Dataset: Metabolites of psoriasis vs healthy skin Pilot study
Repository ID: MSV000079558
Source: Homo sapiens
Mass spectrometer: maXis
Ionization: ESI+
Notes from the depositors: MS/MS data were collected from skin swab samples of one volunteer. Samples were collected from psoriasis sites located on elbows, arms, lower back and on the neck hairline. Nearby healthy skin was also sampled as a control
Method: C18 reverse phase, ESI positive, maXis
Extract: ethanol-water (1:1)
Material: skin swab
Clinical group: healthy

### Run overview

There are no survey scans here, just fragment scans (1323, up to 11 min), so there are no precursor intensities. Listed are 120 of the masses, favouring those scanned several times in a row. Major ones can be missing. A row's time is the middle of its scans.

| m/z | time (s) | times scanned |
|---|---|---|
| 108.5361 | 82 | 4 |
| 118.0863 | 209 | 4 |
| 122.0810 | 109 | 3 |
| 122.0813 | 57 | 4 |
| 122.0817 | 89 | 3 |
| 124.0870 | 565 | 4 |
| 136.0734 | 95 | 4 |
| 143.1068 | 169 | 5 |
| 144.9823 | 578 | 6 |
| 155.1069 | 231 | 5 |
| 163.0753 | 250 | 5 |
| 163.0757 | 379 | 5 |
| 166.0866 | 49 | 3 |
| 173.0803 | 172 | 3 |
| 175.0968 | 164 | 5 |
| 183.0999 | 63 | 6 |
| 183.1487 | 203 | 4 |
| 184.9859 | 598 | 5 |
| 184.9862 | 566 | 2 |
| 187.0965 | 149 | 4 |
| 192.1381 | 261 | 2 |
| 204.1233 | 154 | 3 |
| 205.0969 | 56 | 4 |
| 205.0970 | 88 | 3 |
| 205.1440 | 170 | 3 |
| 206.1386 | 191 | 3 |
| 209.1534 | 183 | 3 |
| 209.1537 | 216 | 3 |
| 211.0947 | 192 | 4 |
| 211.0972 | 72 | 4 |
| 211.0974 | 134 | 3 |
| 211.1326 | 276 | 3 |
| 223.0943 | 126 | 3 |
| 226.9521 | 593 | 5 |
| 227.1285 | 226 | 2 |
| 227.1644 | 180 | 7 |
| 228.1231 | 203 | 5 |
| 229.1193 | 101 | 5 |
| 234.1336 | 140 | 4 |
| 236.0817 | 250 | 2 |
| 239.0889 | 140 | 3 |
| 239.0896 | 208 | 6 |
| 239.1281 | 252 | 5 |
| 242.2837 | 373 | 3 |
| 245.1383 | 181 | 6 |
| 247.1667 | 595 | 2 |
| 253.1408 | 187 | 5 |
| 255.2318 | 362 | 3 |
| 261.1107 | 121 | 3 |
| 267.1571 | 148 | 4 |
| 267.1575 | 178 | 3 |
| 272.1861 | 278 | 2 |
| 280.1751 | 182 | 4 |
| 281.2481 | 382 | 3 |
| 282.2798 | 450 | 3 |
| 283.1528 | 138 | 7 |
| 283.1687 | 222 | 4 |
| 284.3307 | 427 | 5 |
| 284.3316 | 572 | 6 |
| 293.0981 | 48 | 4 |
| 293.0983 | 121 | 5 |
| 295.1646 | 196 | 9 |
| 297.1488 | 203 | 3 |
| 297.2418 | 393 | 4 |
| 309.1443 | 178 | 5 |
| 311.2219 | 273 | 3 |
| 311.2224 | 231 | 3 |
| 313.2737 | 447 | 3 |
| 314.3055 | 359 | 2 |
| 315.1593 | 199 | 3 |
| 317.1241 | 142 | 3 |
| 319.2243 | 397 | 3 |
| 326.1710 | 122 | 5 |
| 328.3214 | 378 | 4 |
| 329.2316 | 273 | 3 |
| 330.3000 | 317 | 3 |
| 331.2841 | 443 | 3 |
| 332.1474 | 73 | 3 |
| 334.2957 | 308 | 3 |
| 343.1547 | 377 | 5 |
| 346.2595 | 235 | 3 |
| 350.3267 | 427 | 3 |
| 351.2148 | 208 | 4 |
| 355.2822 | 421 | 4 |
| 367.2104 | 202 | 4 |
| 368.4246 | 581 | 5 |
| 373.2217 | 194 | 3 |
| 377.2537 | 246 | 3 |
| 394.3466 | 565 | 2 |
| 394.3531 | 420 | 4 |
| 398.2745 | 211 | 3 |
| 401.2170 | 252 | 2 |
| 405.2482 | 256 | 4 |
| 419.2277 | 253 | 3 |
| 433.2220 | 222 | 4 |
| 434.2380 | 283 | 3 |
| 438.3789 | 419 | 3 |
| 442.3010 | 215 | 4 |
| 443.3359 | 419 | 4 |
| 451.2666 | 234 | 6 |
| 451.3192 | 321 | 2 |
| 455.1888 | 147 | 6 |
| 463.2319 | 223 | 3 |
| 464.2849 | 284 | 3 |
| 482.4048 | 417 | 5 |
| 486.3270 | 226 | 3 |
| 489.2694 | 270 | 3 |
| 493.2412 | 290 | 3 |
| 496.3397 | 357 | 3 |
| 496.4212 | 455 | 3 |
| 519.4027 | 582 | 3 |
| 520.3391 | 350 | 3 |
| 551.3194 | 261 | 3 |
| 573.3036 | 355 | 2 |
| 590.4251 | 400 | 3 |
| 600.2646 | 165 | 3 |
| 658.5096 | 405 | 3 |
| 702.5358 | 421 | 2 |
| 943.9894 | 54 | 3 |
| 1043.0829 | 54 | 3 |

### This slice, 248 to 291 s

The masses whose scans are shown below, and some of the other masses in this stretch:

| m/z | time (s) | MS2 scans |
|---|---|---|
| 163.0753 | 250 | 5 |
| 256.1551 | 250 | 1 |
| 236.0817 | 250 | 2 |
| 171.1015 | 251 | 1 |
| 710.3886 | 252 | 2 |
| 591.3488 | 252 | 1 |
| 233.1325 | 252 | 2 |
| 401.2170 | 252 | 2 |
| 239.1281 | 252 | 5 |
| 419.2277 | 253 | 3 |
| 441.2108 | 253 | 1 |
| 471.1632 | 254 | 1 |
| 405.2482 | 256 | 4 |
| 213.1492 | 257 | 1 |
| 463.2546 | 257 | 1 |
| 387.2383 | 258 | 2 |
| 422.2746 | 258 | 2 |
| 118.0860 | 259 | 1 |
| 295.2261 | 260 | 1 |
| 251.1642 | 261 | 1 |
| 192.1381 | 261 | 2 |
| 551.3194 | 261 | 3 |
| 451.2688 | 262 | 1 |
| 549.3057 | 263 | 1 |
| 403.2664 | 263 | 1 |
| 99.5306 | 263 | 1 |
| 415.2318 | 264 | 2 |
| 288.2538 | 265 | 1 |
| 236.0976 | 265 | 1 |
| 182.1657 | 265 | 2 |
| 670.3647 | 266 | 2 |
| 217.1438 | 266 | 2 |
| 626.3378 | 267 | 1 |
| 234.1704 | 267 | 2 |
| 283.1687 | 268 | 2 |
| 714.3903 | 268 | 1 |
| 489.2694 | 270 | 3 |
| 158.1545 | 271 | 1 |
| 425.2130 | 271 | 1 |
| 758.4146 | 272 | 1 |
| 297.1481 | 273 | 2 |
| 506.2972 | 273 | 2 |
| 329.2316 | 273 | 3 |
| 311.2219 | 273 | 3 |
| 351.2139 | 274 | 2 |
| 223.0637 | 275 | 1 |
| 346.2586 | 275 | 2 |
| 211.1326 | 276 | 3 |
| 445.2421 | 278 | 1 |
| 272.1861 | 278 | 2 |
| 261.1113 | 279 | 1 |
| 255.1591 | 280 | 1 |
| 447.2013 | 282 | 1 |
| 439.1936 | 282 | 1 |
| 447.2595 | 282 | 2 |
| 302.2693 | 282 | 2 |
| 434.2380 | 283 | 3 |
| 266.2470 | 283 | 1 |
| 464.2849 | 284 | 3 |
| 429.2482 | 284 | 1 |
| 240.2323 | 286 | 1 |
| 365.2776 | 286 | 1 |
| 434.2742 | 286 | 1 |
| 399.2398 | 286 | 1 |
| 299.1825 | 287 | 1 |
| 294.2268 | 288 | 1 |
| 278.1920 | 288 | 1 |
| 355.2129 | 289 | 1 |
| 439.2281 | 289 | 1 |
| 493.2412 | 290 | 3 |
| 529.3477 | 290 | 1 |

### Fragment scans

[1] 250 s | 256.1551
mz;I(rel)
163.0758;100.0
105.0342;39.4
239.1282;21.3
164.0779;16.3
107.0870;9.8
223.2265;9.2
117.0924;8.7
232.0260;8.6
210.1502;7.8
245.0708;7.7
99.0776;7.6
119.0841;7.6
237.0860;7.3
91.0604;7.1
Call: The ion is C13H22NO4+. Confidence 0.96.
Assigned peaks: 239.1282: C13H19O4+ loss of NH3; 163.0758: C10H11O2+; 105.0342: C7H5O+

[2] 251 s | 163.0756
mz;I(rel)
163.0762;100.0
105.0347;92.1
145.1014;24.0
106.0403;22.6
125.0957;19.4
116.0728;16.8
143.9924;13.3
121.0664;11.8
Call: The ion is C10H11O2+. This scan alone may not settle the call.

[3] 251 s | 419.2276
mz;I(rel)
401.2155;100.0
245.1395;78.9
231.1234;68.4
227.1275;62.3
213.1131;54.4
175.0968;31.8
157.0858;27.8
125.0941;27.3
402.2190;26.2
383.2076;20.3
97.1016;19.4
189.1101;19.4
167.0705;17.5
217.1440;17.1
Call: Tentative composition C20H35O9+.
Assigned peaks: 401.2155: C20H33O8+ loss of H2O; 383.2076: C20H31O7+ loss of 2 H2O; 231.1234: C11H19O5+ loss of C9H16O4; 227.1275: C12H19O4+ loss of C8H16O5; 217.1440: C11H21O4+; 175.0968: C8H15O4+; 167.0705: C9H11O3+; 157.0858: C8H13O3+; 97.1016: C7H13+

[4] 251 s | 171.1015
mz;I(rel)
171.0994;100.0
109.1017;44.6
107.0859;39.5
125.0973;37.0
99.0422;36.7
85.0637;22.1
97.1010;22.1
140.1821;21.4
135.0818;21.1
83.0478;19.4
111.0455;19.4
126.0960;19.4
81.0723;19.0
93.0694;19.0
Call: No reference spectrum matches. Formula: undetermined. Neutral losses: CH2O2 + H2O to 107.0859, C2H2O3 to 97.1010. Fragments with one fitting formula: 109.1017 C8H13+, 107.0859 C8H11+, 97.1010 C7H13+, 93.0694 C7H9+.

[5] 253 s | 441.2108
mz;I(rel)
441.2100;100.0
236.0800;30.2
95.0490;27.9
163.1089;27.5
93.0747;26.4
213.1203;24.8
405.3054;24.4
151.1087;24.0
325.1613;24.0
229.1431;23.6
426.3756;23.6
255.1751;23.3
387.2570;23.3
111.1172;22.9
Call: Tentative composition C20H34NaO9+. Another ion of the same compound would help confirm this.

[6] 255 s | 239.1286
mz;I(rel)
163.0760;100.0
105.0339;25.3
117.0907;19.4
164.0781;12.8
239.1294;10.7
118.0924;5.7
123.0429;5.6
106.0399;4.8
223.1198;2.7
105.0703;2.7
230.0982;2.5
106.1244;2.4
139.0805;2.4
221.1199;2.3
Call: C13H19O4+; most likely C13H18O4 as [M+H]+. No structure assigned. This scan alone may not settle the call. Confidence 0.84.
Assigned peaks: 239.1294: C13H19O4+ (precursor); 163.0760: C10H11O2+ loss of C3H8O2; 117.0907: C6H13O2+ loss of C7H6O2; 105.0339: C7H5O+ loss of C6H14O3
Candidates for C13H18O4 [M+H]+, with the chance of each: 1-(2-hydroxypropoxy)propan-2-yl benzoate, CC(O)COCC(C)OC(=O)c1ccccc1: 0.26; 1-(1-hydroxypropan-2-yloxy)propan-2-yl benzoate, CC(CO)OCC(C)OC(=O)c1ccccc1: 0.08; none of these: 0.66

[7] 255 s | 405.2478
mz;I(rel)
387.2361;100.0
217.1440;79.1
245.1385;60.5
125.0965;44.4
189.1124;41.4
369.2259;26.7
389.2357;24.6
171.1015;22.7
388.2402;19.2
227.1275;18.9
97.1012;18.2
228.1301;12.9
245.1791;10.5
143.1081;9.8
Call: Tentative composition C20H37O8+.
Assigned peaks: 387.2361: C20H35O7+ loss of H2O; 369.2259: C20H33O6+ loss of 2 H2O; 245.1385: C12H21O5+ loss of C8H16O3; 227.1275: C12H19O4+ loss of C8H18O4; 217.1440: C11H21O4+ loss of C9H16O4; 189.1124: C9H17O4+; 171.1015: C9H15O3+; 125.0965: C8H13O+; 97.1012: C7H13+

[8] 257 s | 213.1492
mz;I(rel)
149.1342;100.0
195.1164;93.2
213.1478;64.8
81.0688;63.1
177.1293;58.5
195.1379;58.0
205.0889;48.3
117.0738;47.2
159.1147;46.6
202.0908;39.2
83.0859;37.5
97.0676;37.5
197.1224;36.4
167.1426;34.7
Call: The ion is C12H21O3+. Some main peaks are unassigned, so the spectrum may be mixed.

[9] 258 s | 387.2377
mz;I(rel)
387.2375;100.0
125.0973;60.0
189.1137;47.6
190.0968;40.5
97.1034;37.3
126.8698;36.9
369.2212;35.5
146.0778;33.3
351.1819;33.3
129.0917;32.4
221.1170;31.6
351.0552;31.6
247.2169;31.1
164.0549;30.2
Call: Tentative composition C20H35O7+. This scan alone may not settle the call. Some main peaks are unassigned, so the spectrum may be mixed.

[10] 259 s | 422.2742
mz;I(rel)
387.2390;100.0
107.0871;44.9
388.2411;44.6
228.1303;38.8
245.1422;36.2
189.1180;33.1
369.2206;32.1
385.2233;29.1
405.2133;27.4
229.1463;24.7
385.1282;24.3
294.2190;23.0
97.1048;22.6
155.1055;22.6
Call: Tentative composition C20H40NO8+. This scan alone may not settle the call. Some main peaks are unassigned, so the spectrum may be mixed.

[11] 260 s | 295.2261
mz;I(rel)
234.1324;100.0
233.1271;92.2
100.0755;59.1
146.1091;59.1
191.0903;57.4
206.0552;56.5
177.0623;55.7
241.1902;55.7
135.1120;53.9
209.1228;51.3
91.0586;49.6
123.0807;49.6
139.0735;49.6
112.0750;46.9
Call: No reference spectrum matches. Formula: undetermined. Fragments with one fitting formula: 123.0807 C8H11O+.

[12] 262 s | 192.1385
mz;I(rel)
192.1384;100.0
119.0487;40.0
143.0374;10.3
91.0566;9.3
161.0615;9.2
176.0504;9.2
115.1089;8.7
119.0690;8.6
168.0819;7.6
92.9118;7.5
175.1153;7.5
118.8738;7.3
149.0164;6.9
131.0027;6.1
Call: The ion is C12H18NO+.

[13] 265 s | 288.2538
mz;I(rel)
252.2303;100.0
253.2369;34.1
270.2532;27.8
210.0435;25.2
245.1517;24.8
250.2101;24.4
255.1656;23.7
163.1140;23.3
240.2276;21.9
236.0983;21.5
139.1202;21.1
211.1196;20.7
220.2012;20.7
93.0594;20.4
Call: Tentative composition C16H34NO3+. Some main peaks are unassigned, so the spectrum may be mixed.

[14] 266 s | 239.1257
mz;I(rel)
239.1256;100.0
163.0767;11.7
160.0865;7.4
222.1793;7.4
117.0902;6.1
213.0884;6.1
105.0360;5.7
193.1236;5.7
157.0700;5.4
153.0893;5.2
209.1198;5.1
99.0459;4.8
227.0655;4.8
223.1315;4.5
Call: The ion is C11H20NaO4+. Another ion of the same compound would help confirm this.

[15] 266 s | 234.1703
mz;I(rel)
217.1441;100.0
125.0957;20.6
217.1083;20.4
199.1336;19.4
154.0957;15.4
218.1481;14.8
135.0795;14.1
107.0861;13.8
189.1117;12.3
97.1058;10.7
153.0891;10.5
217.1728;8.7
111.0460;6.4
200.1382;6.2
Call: The ion is C11H24NO4+. Confidence 0.97.
Assigned peaks: 217.1441: C11H21O4+ loss of NH3; 199.1336: C11H19O3+ loss of H2O + NH3; 189.1117: C9H17O4+ loss of C2H7N; 135.0795: C9H11O+; 125.0957: C8H13O+; 107.0861: C8H11+

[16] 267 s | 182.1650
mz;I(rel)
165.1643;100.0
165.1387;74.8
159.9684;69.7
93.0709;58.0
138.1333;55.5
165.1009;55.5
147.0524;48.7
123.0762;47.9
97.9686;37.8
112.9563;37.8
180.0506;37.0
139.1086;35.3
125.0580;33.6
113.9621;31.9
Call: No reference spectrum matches. Formula: undetermined. Neutral losses: NH3 to 165.1387. Fragments with one fitting formula: 165.1387 C10H17N2+.

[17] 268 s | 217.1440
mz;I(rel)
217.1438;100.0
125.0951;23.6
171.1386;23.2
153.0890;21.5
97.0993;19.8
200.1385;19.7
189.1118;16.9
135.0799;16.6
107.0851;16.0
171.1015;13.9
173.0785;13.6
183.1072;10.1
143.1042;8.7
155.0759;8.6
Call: C11H21O4+; most likely C11H20O4 as [M+H]+. No structure assigned.

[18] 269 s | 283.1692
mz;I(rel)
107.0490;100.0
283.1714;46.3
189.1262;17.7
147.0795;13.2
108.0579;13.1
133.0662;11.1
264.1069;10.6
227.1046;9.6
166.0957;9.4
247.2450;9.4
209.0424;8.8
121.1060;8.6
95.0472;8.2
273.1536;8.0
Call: Tentative composition C19H23O2+. Confidence 0.54.
Assigned peaks: 283.1714: C19H23O2+ (precursor); 147.0795: C10H11O+ loss of C9H12O; 107.0490: C7H7O+ loss of C12H16O

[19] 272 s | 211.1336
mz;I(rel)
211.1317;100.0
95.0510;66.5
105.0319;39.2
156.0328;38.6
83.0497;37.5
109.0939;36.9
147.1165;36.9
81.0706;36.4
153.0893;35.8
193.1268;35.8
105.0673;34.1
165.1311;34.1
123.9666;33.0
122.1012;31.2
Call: Tentative composition C12H19O3+. Some main peaks are unassigned, so the spectrum may be mixed.

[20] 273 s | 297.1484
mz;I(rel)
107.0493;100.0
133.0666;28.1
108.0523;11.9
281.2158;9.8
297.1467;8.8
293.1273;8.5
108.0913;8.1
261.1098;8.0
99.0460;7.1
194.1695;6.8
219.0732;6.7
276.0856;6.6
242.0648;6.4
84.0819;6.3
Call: The ion is C19H21O3+. Confidence 0.99.
Assigned peaks: 297.1467: C19H21O3+ (precursor); 107.0493: C7H7O+ loss of C12H14O2

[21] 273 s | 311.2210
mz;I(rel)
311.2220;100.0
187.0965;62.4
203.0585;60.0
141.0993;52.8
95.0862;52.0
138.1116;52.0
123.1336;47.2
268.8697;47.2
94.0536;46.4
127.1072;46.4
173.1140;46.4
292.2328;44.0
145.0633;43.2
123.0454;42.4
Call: Tentative composition C18H31O4+. This scan alone may not settle the call. Some main peaks are unassigned, so the spectrum may be mixed.

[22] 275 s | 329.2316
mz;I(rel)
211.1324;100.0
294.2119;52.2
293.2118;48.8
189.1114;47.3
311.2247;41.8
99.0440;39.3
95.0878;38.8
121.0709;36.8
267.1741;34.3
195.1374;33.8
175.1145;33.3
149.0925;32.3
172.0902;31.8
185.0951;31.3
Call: Tentative composition C18H33O5+. This scan alone may not settle the call. Some main peaks are unassigned, so the spectrum may be mixed.

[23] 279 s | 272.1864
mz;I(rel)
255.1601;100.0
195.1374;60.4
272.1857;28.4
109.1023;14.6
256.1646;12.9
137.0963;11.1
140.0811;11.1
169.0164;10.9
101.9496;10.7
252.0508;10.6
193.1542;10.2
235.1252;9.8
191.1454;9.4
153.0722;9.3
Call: The ion is C14H26NO4+. Confidence 0.92.
Assigned peaks: 272.1857: C14H26NO4+ (precursor); 255.1601: C14H23O4+ loss of NH3; 195.1374: C12H19O2+ loss of C2H7NO2; 137.0963: C9H13O+ loss of C5H13NO3

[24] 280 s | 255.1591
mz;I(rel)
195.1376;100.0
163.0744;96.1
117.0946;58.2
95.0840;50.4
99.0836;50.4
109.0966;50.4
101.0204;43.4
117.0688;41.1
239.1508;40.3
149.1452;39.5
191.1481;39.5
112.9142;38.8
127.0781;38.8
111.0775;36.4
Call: Tentative composition C14H23O4+. This scan alone may not settle the call. Some main peaks are unassigned, so the spectrum may be mixed.

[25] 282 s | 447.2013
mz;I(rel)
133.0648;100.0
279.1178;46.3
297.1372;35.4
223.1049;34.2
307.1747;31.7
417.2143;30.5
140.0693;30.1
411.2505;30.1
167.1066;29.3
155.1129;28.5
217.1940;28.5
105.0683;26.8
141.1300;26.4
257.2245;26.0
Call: The ion is C24H31O8+. This scan alone may not settle the call. Some main peaks are unassigned, so the spectrum may be mixed.

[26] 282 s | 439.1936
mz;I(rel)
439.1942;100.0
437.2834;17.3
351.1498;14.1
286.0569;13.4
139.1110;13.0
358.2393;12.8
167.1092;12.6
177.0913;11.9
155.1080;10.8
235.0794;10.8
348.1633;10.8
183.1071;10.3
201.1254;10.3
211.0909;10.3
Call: Tentative composition C20H32NaO9+. Another ion of the same compound would help confirm this.

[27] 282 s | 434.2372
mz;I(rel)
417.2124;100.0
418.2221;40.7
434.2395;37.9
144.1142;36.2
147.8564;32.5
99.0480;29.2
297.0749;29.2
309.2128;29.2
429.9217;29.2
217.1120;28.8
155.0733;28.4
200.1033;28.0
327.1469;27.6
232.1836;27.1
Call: Tentative composition C20H36NO9+. This scan alone may not settle the call.

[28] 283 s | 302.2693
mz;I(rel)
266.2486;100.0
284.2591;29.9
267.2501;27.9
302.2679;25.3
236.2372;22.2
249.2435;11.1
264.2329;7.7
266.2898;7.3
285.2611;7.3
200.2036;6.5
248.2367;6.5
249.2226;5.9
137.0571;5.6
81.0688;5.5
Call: Tentative composition C17H36NO3+. This scan alone may not settle the call. Confidence 0.77.
Assigned peaks: 302.2679: C17H36NO3+ (precursor); 284.2591: C17H34NO2+ loss of H2O; 266.2486: C17H32NO+ loss of 2 H2O; 248.2367: C17H30N+ loss of 3 H2O; 236.2372: C16H30N+

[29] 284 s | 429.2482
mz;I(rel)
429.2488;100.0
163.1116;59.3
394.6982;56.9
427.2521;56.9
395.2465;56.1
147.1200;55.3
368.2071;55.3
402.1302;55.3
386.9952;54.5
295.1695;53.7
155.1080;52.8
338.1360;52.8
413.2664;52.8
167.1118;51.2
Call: Tentative composition C22H37O8+. Some main peaks are unassigned, so the spectrum may be mixed.

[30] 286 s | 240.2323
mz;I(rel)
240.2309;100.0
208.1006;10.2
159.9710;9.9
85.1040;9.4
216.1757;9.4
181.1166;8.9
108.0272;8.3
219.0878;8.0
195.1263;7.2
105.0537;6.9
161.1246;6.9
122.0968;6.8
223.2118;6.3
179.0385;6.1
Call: Tentative composition C15H30NO+. Possibly formed in the source.

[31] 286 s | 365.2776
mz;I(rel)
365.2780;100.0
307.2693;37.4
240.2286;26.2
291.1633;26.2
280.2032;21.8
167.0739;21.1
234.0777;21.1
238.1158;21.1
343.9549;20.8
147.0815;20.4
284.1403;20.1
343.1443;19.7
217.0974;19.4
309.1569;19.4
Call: Tentative composition C19H38N2NaO3+. This scan alone may not settle the call.

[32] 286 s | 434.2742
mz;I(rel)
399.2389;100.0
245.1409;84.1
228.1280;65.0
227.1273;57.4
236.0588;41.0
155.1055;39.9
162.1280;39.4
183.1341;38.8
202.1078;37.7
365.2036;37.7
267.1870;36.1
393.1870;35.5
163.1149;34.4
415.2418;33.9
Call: Tentative composition C21H40NO8+. The call may need more than this one scan. Some main peaks are unassigned, so the spectrum may be mixed.

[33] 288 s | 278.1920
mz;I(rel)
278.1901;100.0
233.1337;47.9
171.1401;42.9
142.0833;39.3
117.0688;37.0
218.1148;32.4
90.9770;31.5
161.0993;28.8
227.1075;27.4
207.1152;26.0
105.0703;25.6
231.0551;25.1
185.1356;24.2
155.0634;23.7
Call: Tentative composition C20H24N+. This scan alone may not settle the call. Some main peaks are unassigned, so the spectrum may be mixed.

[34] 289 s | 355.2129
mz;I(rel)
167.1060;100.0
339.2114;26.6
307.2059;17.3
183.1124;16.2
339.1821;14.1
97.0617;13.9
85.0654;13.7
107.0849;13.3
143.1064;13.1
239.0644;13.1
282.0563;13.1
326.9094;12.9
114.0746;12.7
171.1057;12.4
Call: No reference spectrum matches. Formula: undetermined. Fragments with one fitting formula: 143.1064 C8H15O2+, 107.0849 C8H11+, 85.0654 C5H9O+.

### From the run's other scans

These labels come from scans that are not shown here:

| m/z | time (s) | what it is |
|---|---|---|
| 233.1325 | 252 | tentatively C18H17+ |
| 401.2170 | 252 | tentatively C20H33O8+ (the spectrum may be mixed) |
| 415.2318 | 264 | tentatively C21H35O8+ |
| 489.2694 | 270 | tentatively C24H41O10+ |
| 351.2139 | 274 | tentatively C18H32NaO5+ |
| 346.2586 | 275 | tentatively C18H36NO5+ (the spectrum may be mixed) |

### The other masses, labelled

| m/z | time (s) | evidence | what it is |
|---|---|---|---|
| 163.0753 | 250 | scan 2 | probably C10H11O2+ |
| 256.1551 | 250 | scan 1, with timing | probably [M+NH4]+ of the molecule that gives 239.1281 (C13H18O4) |
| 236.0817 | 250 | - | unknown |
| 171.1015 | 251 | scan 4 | unknown |
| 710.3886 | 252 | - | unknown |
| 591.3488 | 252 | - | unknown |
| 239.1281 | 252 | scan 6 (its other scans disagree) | probably C13H18O4 [M+H]+ |
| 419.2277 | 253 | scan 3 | tentatively C20H35O9+ |
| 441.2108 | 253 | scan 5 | tentatively C20H34NaO9+ |
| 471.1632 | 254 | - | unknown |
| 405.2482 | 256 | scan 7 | tentatively C20H37O8+ |
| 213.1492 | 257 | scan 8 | probably C12H21O3+ (the spectrum may be mixed) |
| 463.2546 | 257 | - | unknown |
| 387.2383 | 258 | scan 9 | tentatively C20H35O7+ (the spectrum may be mixed) |
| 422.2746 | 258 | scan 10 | tentatively C20H40NO8+ (the spectrum may be mixed) |
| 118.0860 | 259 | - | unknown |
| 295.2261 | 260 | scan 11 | unknown |
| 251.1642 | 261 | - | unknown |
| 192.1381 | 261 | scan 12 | probably C12H18NO+ |
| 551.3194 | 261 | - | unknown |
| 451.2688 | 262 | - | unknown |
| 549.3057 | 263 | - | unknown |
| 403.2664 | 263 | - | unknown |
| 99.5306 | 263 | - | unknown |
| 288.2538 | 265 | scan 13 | tentatively C16H34NO3+ (the spectrum may be mixed) |
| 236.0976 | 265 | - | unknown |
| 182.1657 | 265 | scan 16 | unknown |
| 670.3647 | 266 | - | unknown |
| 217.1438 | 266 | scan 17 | probably C11H20O4 [M+H]+ |
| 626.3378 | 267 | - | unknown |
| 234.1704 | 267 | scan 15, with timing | probably [M+NH4]+ of the molecule that gives 217.1438 (C11H20O4) |
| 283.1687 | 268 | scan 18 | tentatively C19H23O2+ |
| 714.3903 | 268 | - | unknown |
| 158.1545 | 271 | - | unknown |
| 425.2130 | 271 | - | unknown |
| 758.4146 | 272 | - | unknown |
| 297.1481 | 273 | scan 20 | C19H21O3+ |
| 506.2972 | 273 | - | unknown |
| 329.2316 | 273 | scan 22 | tentatively C18H33O5+ (the spectrum may be mixed) |
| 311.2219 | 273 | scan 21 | tentatively C18H31O4+ (the spectrum may be mixed) |
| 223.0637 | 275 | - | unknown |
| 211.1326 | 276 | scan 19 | tentatively C12H19O3+ (the spectrum may be mixed) |
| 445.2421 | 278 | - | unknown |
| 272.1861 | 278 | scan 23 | C14H26NO4+ |
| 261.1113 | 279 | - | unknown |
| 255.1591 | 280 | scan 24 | tentatively C14H23O4+ (the spectrum may be mixed) |
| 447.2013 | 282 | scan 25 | probably C24H31O8+ (the spectrum may be mixed) |
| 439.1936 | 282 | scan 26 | tentatively C20H32NaO9+ |
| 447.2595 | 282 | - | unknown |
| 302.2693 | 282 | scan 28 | tentatively C17H36NO3+ |
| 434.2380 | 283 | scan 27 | tentatively C20H36NO9+ |
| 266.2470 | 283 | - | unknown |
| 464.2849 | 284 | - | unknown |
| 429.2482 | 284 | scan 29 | tentatively C22H37O8+ (the spectrum may be mixed) |
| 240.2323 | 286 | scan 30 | tentatively C15H30NO+ |
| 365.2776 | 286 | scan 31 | tentatively C19H38N2NaO3+ |
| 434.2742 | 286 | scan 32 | tentatively C21H40NO8+ (the spectrum may be mixed) |
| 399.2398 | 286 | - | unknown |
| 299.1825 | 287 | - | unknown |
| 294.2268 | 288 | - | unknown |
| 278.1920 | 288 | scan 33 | tentatively C20H24N+ (the spectrum may be mixed) |
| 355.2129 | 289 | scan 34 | unknown |
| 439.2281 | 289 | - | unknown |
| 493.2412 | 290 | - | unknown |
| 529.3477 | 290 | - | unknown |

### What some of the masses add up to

- At 252 s, 2 masses probably come from one molecule, C13H18O4: 239.1281 [M+H]+ and 256.1551 [M+NH4]+.
- At 266 s, 2 masses probably come from one molecule, C11H20O4: 217.1438 [M+H]+ and 234.1704 [M+NH4]+.